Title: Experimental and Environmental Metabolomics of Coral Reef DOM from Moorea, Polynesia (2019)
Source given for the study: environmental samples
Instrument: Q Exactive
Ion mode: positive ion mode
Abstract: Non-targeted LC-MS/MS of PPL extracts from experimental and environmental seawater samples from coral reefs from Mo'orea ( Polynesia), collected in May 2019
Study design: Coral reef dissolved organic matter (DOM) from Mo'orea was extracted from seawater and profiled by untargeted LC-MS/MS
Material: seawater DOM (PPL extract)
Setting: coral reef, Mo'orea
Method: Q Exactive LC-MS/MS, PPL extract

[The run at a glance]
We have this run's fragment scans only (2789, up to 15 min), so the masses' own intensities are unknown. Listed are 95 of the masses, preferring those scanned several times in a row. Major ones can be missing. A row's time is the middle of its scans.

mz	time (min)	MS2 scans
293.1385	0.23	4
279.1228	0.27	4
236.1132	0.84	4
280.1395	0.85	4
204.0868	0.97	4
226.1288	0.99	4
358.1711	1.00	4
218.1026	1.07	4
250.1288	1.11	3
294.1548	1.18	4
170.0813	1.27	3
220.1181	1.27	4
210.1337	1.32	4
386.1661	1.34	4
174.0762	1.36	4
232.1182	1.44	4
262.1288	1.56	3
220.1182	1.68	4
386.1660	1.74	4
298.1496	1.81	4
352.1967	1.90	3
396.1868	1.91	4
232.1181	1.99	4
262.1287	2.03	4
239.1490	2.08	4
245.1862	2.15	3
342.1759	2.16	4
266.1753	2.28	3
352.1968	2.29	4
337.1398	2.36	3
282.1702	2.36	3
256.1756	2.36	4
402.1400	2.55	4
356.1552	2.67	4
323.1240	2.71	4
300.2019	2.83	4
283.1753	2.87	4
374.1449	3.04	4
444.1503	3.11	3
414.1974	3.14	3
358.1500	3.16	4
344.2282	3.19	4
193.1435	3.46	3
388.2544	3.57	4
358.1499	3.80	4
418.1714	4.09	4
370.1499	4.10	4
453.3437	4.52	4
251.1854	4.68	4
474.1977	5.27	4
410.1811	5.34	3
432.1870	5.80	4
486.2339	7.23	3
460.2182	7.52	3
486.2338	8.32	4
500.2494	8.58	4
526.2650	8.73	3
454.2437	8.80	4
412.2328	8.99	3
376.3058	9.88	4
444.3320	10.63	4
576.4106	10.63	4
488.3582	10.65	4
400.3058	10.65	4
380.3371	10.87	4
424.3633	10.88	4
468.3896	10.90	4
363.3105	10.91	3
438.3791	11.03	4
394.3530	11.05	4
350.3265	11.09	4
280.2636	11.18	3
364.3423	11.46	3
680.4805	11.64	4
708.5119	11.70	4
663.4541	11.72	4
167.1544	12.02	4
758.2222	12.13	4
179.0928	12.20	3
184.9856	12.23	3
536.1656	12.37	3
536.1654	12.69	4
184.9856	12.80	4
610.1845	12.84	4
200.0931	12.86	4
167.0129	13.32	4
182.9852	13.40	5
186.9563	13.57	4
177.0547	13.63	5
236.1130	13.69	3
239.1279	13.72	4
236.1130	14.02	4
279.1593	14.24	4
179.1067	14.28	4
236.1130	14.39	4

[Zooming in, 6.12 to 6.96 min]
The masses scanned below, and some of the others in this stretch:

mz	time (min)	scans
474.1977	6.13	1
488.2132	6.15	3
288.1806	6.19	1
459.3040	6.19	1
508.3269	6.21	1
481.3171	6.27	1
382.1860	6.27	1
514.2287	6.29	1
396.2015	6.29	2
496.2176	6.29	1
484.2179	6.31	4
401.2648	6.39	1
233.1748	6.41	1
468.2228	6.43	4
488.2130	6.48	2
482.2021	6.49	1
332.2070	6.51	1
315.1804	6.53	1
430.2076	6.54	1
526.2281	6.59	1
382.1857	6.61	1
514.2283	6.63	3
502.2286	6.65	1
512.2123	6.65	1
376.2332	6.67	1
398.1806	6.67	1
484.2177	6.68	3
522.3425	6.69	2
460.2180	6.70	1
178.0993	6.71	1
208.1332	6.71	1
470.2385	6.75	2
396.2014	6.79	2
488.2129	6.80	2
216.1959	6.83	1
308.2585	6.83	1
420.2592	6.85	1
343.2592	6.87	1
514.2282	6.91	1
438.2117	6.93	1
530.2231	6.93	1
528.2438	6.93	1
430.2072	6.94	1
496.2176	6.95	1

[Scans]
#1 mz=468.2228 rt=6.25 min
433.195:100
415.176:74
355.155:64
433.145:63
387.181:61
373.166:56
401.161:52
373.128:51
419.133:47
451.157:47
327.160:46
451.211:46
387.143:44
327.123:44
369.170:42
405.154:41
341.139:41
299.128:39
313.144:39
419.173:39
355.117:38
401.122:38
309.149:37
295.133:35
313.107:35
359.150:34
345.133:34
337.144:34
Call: Ion C23H34NO9+, likely [M+NH4]+ of C23H30O9; structure open.

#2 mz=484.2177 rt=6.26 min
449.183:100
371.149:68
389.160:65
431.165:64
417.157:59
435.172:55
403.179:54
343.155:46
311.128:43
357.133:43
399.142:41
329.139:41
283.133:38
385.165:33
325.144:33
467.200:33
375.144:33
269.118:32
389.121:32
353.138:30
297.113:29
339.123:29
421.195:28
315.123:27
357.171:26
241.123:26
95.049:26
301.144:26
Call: Composition C23H34NO10+; not identified further.

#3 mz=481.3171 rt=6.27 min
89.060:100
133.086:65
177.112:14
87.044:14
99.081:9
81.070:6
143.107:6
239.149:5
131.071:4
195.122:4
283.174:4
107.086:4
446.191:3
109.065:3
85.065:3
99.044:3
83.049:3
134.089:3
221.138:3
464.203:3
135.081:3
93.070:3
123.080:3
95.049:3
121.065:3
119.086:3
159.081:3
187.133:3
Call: Tentative formulas, best first: C27H45O7+, score 0.44. Low-mass fragments fit 143.107 C8H15O2+, 133.086 C6H13O3+, 99.081 C6H11O+, 89.060 C4H9O2+, 87.044 C4H7O2+, 81.070 C6H9+. Possible markers: 133.086 (polyethylene glycol unit), 89.060 (polyethylene glycol unit).

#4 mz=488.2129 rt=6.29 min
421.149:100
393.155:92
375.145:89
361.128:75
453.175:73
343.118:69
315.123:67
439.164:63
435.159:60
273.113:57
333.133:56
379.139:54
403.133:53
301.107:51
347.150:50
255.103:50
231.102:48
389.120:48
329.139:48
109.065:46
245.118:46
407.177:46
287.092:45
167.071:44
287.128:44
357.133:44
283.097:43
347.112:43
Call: Ion C22H34NO11+, likely [M+NH4]+ of C22H30O11; structure open. (p = 0.76).
Annotated peaks: 453.175 C22H29O10+ | 421.149 C21H25O9+ | 393.155 C20H25O8+ | 379.139 C19H23O8+ | 375.145 C20H23O7+ | 361.128 C19H21O7+ | 357.133 C20H21O6+ | 347.150 C19H23O6+ | 343.118 C19H19O6+ | 329.139 C19H21O5+ | 255.103 C16H15O3+ | 245.118 C15H17O3+ | 231.102 C14H15O3+ | 167.071 C9H11O3+ | 109.065 C7H9O+

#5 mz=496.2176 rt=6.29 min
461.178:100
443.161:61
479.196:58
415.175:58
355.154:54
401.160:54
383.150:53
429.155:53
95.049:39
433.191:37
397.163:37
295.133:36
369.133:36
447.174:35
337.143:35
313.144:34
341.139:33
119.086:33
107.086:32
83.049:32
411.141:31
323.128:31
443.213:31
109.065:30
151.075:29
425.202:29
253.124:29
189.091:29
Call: Ion C24H34NO10+, likely [M+NH4]+ of C24H30O10; structure open. (p = 0.95).
Annotated peaks: 429.155 C23H25O8+ | 415.175 C23H27O7+ | 401.160 C22H25O7+ | 383.150 C22H23O6+ | 369.133 C21H21O6+ | 355.154 C21H23O5+ | 337.143 C21H21O4+ | 313.144 C19H21O4+ | 189.091 C12H13O2+ | 151.075 C9H11O2+ | 119.086 C9H11+ | 109.065 C7H9O+ | 107.086 C8H11+ | 95.049 C6H7O+ | 83.049 C5H7O+

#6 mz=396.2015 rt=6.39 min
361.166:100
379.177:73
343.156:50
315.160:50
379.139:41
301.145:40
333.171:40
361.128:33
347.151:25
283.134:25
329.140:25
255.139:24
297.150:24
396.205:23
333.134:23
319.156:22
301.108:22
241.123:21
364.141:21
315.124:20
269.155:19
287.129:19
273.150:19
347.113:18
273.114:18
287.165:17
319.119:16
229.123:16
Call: Ion C20H30NO7+, likely [M+NH4]+ of C20H26O7; structure open.

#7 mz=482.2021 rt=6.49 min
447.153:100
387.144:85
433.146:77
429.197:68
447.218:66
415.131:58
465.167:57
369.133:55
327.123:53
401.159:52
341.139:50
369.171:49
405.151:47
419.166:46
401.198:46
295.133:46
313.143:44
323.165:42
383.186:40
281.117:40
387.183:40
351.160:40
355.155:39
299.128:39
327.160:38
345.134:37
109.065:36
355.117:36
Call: Ion C23H32NO10+, likely [M+NH4]+ of C23H28O10; structure open. (p = 0.93).
Annotated peaks: 401.159 C22H25O7+ | 387.144 C21H23O7+ | 369.171 C22H25O5+ | 369.133 C21H21O6+ | 355.155 C21H23O5+ | 355.117 C20H19O6+ | 351.160 C22H23O4+ | 345.134 C19H21O6+ | 341.139 C20H21O5+ | 327.160 C20H23O4+ | 323.165 C21H23O3+ | 313.143 C19H21O4+ | 299.128 C18H19O4+ | 109.065 C7H9O+

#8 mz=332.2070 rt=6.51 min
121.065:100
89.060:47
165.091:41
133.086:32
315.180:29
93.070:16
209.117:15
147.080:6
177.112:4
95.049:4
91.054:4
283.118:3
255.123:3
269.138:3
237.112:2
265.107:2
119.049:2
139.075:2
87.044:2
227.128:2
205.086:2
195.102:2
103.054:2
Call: [M+NH4]+ of C16H26O6, probably 2-[2-[2-[2-(2-phenoxyethoxy)ethoxy]ethoxy]ethoxy]ethanol, OCCOCCOCCOCCOCCOc1ccccc1. (p = 0.76).
Annotated peaks: 315.180 C16H27O6+ | 177.112 C8H17O4+ | 165.091 C10H13O2+ | 147.080 C10H11O+ | 133.086 C6H13O3+ | 121.065 C8H9O+ | 95.049 C6H7O+ | 93.070 C7H9+ | 89.060 C4H9O2+
Ranked candidates for C16H26O6 [M+NH4]+: 2-[2-[2-[2-(2-phenoxyethoxy)ethoxy]ethoxy]ethoxy]ethanol, OCCOCCOCCOCCOCCOc1ccccc1, p=76% | other, p=24%

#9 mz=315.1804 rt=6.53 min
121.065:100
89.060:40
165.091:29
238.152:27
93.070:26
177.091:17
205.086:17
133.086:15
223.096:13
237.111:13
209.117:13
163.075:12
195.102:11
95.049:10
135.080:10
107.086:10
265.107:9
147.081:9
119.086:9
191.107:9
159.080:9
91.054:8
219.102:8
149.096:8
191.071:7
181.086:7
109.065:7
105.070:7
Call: Comes out with scan 8, and together they fit one molecule, C16H26O6, as [M+NH4]+ there and [M+H]+ here. Tentatively 2-[2-[2-[2-(2-phenoxyethoxy)ethoxy]ethoxy]ethoxy]ethanol, OCCOCCOCCOCCOCCOc1ccccc1 or a related isomer (C16H26O6, [M+H]+). A better scan would help confirm this. (p = 0.50).
Annotated peaks: 219.102 C13H15O3+ | 209.117 C12H17O3+ | 195.102 C11H15O3+ | 181.086 C10H13O3+ | 165.091 C10H13O2+ | 163.075 C10H11O2+ | 159.080 C11H11O+ | 149.096 C10H13O+ | 147.081 C10H11O+ | 135.080 C9H11O+ | 133.086 C6H13O3+ | 121.065 C8H9O+ | 119.086 C9H11+ | 109.065 C7H9O+ | 107.086 C8H11+ | 105.070 C8H9+ | 95.049 C6H7O+ | 93.070 C7H9+ | 91.054 C7H7+ | 89.060 C4H9O2+
Ranked candidates for C16H26O6 [M+H]+: 2-[2-[2-[2-(2-phenoxyethoxy)ethoxy]ethoxy]ethoxy]ethanol, OCCOCCOCCOCCOCCOc1ccccc1, p=34% | 2,5,8,11,14,17-hexaoxabicyclo[16.4.0]docosa-19,21-diene, C1=CC2OCCOCCOCCOCCOCCOC2C=C1, p=3% | other, p=63%

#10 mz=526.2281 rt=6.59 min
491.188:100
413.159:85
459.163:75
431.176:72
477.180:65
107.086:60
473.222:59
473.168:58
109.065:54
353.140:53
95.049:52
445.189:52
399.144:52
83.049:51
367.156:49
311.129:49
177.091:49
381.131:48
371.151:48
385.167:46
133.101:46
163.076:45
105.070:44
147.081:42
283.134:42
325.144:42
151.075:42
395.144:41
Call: Tentative composition C25H36NO11+. The call may need more than this one scan.

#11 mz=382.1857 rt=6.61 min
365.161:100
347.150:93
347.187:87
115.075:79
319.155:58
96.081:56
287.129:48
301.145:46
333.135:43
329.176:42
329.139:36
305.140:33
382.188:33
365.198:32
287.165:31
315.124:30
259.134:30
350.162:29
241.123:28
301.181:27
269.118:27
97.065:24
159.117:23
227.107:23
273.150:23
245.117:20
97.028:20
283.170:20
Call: Composition C19H28NO7+; not identified further. (p = 0.99).
Annotated peaks: 382.188 C19H28NO7+ precursor | 347.150 C19H23O6+ | 329.139 C19H21O5+ | 315.124 C18H19O5+ | 305.140 C17H21O5+ | 301.145 C18H21O4+ | 287.165 C18H23O3+ | 287.129 C17H19O4+ | 273.150 C17H21O3+ | 269.118 C17H17O3+ | 259.134 C16H19O3+ | 245.117 C15H17O3+ | 241.123 C16H17O2+ | 159.117 C12H15+ | 115.075 C6H11O2+ | 97.065 C6H9O+ | 97.028 C5H5O2+

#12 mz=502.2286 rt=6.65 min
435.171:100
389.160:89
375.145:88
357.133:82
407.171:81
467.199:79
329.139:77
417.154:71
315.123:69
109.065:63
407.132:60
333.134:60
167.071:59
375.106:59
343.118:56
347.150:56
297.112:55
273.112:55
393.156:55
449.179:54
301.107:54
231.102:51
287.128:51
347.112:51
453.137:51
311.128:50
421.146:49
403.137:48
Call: Tentative composition C23H36NO11+. A better scan would help confirm this.

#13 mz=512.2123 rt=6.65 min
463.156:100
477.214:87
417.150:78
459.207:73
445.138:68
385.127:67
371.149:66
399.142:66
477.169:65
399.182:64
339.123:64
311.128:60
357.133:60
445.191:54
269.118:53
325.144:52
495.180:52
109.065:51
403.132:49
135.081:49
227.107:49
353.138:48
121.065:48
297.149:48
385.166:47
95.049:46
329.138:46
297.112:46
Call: Composition C24H34NO11+; not identified further. (p = 0.99).
Annotated peaks: 385.166 C22H25O6+ | 385.127 C21H21O7+ | 371.149 C21H23O6+ | 353.138 C21H21O5+ | 329.138 C19H21O5+ | 297.149 C19H21O3+ | 269.118 C17H17O3+ | 227.107 C15H15O2+ | 135.081 C9H11O+ | 121.065 C8H9O+ | 109.065 C7H9O+ | 95.049 C6H7O+

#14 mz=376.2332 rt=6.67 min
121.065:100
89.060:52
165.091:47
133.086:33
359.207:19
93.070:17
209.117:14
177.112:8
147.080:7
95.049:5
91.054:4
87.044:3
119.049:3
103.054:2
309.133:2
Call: [M+NH4]+ of C18H30O7, probably OCCOCCOCCOCCOCCOCCOc1ccccc1. (p = 0.78).
Annotated peaks: 359.207 C18H31O7+ | 177.112 C8H17O4+ | 165.091 C10H13O2+ | 147.080 C10H11O+ | 133.086 C6H13O3+ | 121.065 C8H9O+ | 95.049 C6H7O+ | 93.070 C7H9+ | 91.054 C7H7+ | 89.060 C4H9O2+
Ranked candidates for C18H30O7 [M+NH4]+: OCCOCCOCCOCCOCCOCCOc1ccccc1, p=78% | other, p=22%

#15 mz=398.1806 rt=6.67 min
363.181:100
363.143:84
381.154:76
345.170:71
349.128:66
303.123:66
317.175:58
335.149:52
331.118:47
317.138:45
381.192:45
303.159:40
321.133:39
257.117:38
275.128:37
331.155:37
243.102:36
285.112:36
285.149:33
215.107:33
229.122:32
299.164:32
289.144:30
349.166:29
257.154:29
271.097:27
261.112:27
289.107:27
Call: Ion C19H28NO8+, likely [M+NH4]+ of C19H24O8; structure open. (p = 0.97).
Annotated peaks: 381.154 C19H25O8+ | 363.143 C19H23O7+ | 349.128 C18H21O7+ | 335.149 C18H23O6+ | 331.118 C18H19O6+ | 321.133 C17H21O6+ | 317.138 C18H21O5+ | 303.159 C18H23O4+ | 303.123 C17H19O5+ | 289.144 C17H21O4+ | 289.107 C16H17O5+ | 285.149 C18H21O3+ | 285.112 C17H17O4+ | 275.128 C16H19O4+ | 271.097 C16H15O4+ | 261.112 C15H17O4+ | 257.154 C17H21O2+ | 257.117 C16H17O3+ | 229.122 C15H17O2+ | 215.107 C14H15O2+

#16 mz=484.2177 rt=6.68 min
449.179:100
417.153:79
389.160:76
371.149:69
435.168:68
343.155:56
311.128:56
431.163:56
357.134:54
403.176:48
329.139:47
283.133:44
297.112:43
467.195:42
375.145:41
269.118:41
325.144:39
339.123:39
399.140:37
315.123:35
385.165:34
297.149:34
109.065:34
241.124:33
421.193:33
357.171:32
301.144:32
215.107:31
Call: Ion C23H34NO10+, likely [M+NH4]+ of C23H30O10; structure open. (p = 0.95).
Annotated peaks: 403.176 C22H27O7+ | 389.160 C21H25O7+ | 385.165 C22H25O6+ | 375.145 C20H23O7+ | 371.149 C21H23O6+ | 357.171 C21H25O5+ | 357.134 C20H21O6+ | 343.155 C20H23O5+ | 339.123 C20H19O5+ | 325.144 C20H21O4+ | 301.144 C18H21O4+ | 215.107 C14H15O2+ | 109.065 C7H9O+

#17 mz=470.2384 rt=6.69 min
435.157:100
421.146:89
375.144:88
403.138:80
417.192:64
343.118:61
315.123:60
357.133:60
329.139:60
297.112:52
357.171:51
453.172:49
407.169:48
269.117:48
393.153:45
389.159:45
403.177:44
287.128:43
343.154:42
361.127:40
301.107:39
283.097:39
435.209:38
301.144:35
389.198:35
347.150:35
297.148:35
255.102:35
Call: Ion C23H36NO9+, likely [M+NH4]+ of C23H32O9; structure open. Some main peaks are unassigned, so the spectrum may be mixed.

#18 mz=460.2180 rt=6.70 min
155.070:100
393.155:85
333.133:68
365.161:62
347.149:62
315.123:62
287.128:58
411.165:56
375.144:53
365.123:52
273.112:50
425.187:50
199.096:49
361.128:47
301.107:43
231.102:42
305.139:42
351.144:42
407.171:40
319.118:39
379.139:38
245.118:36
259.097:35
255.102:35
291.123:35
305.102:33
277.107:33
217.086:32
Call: Ion C21H34NO10+, likely [M+NH4]+ of C21H30O10; structure open. (p = 0.87).
Annotated peaks: 411.165 C20H27O9+ | 407.171 C21H27O8+ | 393.155 C20H25O8+ | 379.139 C19H23O8+ | 375.144 C20H23O7+ | 365.161 C19H25O7+ | 365.123 C18H21O8+ | 361.128 C19H21O7+ | 351.144 C18H23O7+ | 347.149 C19H23O6+ | 333.133 C18H21O6+ | 315.123 C18H19O5+ | 245.118 C15H17O3+ | 231.102 C14H15O3+ | 217.086 C13H13O3+ | 199.096 C10H15O4+ | 155.070 C8H11O3+

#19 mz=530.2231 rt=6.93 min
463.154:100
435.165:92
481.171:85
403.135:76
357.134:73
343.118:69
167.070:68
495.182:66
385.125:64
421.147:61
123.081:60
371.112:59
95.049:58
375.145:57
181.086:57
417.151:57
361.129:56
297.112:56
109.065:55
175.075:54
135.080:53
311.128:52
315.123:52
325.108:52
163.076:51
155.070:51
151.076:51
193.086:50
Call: Tentative composition C24H36NO12+. (p = 0.67).
Annotated peaks: 481.171 C23H29O11+ | 435.165 C22H27O9+ | 193.086 C11H13O3+ | 181.086 C10H13O3+ | 175.075 C11H11O2+ | 167.070 C9H11O3+ | 163.076 C10H11O2+ | 155.070 C8H11O3+ | 151.076 C9H11O2+ | 135.080 C9H11O+ | 123.081 C8H11O+ | 109.065 C7H9O+ | 95.049 C6H7O+

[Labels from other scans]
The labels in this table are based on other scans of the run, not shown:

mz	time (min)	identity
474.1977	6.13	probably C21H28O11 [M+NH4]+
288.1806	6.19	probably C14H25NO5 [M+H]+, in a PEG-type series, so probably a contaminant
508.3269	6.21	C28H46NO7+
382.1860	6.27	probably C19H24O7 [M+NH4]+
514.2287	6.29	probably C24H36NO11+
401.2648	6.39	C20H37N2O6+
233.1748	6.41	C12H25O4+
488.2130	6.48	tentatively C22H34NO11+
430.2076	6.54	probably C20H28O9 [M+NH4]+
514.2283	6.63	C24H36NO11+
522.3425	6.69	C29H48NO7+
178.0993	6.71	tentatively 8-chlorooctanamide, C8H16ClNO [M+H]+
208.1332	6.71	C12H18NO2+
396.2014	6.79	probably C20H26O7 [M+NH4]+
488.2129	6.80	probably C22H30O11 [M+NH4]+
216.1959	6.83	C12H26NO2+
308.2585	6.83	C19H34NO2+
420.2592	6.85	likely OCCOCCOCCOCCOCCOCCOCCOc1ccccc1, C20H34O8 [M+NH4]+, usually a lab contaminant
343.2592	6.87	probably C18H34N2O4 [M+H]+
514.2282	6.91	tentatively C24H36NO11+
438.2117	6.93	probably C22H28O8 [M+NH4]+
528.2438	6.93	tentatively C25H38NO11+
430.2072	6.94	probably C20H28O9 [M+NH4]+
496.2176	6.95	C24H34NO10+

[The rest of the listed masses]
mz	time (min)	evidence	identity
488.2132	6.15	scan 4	probably C22H30O11 [M+NH4]+
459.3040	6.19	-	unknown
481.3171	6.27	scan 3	unknown
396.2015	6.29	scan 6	probably C20H26O7 [M+NH4]+
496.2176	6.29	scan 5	probably C24H30O10 [M+NH4]+
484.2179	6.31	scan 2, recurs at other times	probably C23H34NO10+ (perhaps background, or a peak's tail)
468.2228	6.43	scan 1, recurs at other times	probably C23H30O9 [M+NH4]+ (perhaps background, or a peak's tail)
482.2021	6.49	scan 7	probably C23H28O10 [M+NH4]+
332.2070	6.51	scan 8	likely 2-[2-[2-[2-(2-phenoxyethoxy)ethoxy]ethoxy]ethoxy]ethanol, C16H26O6 [M+NH4]+, usually a lab contaminant
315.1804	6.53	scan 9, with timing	probably [M+H]+ of the molecule that gives 332.2070 (C16H26O6), usually a lab contaminant
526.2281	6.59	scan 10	tentatively C25H36NO11+
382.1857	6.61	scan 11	C19H28NO7+
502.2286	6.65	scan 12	tentatively C23H36NO11+
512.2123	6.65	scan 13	C24H34NO11+
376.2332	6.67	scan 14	likely OCCOCCOCCOCCOCCOCCOc1ccccc1, C18H30O7 [M+NH4]+, usually a lab contaminant
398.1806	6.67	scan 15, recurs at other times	probably C19H24O8 [M+NH4]+ (perhaps background, or a peak's tail)
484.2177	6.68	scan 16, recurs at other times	probably C23H30O10 [M+NH4]+ (perhaps background, or a peak's tail)
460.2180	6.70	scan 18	probably C21H30O10 [M+NH4]+
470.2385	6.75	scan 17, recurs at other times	probably C23H32O9 [M+NH4]+ (the spectrum may be mixed) (perhaps background, or a peak's tail)
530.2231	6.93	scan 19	tentatively C24H36NO12+

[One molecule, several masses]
- At 6.51 min, 2 masses probably come from one molecule, likely 2-[2-[2-[2-(2-phenoxyethoxy)ethoxy]ethoxy]ethoxy]ethanol (C16H26O6), usually a lab contaminant: 332.2070 [M+NH4]+ and 315.1804 [M+H]+.